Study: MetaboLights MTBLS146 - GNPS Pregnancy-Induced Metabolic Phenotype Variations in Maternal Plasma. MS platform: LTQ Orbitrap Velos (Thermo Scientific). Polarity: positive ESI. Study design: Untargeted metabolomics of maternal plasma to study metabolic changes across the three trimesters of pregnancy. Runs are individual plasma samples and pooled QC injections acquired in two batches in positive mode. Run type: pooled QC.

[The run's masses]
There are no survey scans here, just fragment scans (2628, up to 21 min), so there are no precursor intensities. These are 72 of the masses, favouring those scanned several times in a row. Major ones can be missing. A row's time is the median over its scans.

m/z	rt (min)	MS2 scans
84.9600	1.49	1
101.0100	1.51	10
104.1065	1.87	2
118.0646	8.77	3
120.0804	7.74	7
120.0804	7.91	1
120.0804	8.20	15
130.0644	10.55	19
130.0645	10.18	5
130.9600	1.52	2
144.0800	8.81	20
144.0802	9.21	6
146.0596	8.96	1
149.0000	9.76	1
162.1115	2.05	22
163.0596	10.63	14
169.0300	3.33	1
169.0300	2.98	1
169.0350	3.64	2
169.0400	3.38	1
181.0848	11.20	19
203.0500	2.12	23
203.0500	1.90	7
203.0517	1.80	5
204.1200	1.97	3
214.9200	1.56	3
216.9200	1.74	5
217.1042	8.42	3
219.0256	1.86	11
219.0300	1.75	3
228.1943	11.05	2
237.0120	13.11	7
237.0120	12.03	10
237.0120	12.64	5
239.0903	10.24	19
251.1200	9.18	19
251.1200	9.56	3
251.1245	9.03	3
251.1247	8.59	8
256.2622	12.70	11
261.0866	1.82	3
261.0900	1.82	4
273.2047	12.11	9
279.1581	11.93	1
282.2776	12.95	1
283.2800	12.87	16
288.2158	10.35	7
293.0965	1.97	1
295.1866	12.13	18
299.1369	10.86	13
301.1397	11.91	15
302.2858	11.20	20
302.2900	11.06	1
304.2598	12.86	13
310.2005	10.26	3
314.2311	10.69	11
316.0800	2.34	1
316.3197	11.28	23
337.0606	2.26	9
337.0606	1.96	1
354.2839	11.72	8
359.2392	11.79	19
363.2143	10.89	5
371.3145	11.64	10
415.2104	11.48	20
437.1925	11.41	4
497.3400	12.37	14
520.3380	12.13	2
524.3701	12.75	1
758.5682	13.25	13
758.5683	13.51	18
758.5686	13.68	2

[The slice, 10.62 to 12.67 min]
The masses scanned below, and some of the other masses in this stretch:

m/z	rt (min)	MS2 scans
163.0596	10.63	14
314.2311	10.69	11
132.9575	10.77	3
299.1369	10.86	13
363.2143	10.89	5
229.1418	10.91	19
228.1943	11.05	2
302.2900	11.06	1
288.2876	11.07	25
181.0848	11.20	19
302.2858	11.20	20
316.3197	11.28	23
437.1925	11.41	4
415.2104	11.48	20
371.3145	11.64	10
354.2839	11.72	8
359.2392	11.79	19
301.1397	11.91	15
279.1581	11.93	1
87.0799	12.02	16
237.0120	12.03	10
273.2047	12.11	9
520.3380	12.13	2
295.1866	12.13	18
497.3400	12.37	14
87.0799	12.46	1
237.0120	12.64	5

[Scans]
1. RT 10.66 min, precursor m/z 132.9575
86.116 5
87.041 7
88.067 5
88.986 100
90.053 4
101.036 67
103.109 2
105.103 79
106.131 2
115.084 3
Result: Likely inorganic or metal-containing ion. A better scan would help confirm this.

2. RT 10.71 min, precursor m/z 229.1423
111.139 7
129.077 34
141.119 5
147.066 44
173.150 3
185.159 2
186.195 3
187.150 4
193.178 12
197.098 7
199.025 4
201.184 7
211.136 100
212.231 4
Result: Tentative composition C12H21O4+. A better scan would help confirm this. Some main peaks are unassigned, so the spectrum may be mixed.

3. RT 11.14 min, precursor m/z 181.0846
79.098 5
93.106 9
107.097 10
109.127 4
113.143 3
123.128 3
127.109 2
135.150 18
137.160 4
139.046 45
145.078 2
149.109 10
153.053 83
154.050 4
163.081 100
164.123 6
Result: Tentative composition C10H13O3+. A better scan would help confirm this. Some main peaks are unassigned, so the spectrum may be mixed.

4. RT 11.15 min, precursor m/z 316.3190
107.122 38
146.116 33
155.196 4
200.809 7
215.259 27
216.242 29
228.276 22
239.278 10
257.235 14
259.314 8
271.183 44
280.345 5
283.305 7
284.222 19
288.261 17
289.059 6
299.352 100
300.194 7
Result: Tentative composition C19H42NO2+. A better scan would help confirm this. Some main peaks are unassigned, so the spectrum may be mixed.

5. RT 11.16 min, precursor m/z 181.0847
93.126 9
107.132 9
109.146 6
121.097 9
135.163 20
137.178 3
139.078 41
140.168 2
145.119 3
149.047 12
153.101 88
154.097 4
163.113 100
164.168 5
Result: Tentative composition C10H13O3+. A better scan would help confirm this. Some main peaks are unassigned, so the spectrum may be mixed.

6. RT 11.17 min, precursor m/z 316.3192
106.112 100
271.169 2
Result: Tentative composition C19H42NO2+. A better scan would help confirm this. Some main peaks are unassigned, so the spectrum may be mixed.

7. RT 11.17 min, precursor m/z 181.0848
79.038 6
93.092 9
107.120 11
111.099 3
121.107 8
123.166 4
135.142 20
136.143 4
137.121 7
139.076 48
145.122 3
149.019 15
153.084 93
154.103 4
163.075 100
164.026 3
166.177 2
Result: Tentative composition C10H13O3+. A better scan would help confirm this.
Fragment ions:
- 163.075 C10H11O2+ (H2O lost)
- 139.076 C8H11O2+ (C2H2O lost)
- 79.038 C2H7O3+ (C8H6 lost)

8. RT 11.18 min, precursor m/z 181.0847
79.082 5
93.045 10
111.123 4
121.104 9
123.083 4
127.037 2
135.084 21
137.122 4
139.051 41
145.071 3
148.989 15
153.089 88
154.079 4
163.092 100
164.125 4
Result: Tentative composition C10H13O3+. A better scan would help confirm this. Some main peaks are unassigned, so the spectrum may be mixed.

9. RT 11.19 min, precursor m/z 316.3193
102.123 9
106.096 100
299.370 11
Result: Tentative composition C19H42NO2+. A better scan would help confirm this. Some main peaks are unassigned, so the spectrum may be mixed.

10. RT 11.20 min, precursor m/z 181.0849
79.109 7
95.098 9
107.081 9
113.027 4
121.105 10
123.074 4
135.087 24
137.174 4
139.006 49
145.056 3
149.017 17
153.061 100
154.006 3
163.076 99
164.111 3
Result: Tentative composition C10H13O3+. A better scan would help confirm this. Some main peaks are unassigned, so the spectrum may be mixed.

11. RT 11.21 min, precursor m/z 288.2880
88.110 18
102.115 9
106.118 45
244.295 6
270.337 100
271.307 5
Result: Tentative composition C17H38NO2+. A better scan would help confirm this. Some main peaks are unassigned, so the spectrum may be mixed.

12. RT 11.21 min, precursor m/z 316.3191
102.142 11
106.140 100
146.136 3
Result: Tentative composition C19H42NO2+. A better scan would help confirm this. Some main peaks are unassigned, so the spectrum may be mixed.

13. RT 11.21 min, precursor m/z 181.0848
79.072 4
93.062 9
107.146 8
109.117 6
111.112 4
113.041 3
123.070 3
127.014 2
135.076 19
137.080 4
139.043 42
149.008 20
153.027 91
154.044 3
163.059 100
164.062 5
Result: Tentative composition C10H13O3+. A better scan would help confirm this. Some main peaks are unassigned, so the spectrum may be mixed.

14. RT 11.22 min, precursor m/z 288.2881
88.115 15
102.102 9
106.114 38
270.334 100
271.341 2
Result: Tentative composition C17H38NO2+. A better scan would help confirm this. Some main peaks are unassigned, so the spectrum may be mixed.

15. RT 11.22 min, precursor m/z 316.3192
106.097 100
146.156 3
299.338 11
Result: Tentative composition C19H42NO2+. A better scan would help confirm this. Some main peaks are unassigned, so the spectrum may be mixed.

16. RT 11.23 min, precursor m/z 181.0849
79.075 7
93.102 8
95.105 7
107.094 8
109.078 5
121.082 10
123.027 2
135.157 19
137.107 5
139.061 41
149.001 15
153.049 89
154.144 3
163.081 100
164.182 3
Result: Tentative composition C10H13O3+. A better scan would help confirm this. Some main peaks are unassigned, so the spectrum may be mixed.

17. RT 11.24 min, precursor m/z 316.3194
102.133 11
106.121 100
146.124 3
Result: Tentative composition C19H42NO2+. A better scan would help confirm this. Some main peaks are unassigned, so the spectrum may be mixed.

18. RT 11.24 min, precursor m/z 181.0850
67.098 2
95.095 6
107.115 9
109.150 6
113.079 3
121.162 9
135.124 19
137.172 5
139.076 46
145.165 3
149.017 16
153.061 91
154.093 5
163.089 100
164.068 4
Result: Tentative composition C10H13O3+. A better scan would help confirm this. Some main peaks are unassigned, so the spectrum may be mixed.

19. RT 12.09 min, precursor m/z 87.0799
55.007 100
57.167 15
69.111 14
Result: Tentative composition C5H11O+. A better scan would help confirm this. Some main peaks are unassigned, so the spectrum may be mixed.

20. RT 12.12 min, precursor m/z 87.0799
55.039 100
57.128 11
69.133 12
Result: Tentative composition C5H11O+. A better scan would help confirm this. Some main peaks are unassigned, so the spectrum may be mixed.

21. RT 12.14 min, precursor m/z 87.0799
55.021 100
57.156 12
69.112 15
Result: Tentative composition C5H11O+. A better scan would help confirm this. Some main peaks are unassigned, so the spectrum may be mixed.

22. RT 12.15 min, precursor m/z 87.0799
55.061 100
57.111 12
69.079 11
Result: Tentative composition C5H11O+. A better scan would help confirm this. Some main peaks are unassigned, so the spectrum may be mixed.

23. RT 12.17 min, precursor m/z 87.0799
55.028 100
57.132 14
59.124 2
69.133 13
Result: Ion formula C5H11O+; adduct and structure open. A better scan would help confirm this. Some main peaks are unassigned, so the spectrum may be mixed.

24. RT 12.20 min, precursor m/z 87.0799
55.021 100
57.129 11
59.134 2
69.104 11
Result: Tentative composition C5H11O+. A better scan would help confirm this. Some main peaks are unassigned, so the spectrum may be mixed.

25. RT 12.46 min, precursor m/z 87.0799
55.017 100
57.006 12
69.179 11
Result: Tentative composition C5H11O+. A better scan would help confirm this. Some main peaks are unassigned, so the spectrum may be mixed.

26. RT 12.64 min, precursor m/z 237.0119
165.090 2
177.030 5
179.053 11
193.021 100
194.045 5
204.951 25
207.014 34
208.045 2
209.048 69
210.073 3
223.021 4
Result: Likely inorganic or metal-containing ion. A better scan would help confirm this.

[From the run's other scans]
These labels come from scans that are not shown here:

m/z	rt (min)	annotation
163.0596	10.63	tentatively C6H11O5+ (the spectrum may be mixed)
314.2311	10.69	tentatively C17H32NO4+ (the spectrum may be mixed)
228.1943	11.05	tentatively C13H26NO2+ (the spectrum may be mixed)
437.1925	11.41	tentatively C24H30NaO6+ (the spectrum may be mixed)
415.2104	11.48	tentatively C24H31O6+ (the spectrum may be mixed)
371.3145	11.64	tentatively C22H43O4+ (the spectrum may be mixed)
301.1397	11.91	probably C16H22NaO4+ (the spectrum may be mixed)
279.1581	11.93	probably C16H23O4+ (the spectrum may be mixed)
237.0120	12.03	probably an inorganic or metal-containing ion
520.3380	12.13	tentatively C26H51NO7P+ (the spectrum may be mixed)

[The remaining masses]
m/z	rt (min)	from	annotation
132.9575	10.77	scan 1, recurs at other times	probably an inorganic or metal-containing ion (perhaps background, or a peak's tail)
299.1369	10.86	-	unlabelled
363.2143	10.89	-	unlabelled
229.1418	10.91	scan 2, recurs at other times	tentatively C12H21O4+ (the spectrum may be mixed) (perhaps background, or a peak's tail)
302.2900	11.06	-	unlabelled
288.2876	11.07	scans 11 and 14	tentatively C17H38NO2+ (the spectrum may be mixed)
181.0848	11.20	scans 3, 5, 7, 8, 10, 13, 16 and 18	tentatively C10H13O3+ (the spectrum may be mixed)
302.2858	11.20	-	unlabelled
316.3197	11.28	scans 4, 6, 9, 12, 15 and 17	tentatively C19H42NO2+ (the spectrum may be mixed)
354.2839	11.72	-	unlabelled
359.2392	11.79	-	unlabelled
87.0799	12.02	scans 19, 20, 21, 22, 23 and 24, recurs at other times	tentatively C5H11O+ (the spectrum may be mixed) (perhaps background, or a peak's tail)
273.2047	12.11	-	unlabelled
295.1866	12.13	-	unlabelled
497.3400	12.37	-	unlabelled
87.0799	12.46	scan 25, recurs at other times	tentatively C5H11O+ (the spectrum may be mixed) (perhaps background, or a peak's tail)
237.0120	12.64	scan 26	probably an inorganic or metal-containing ion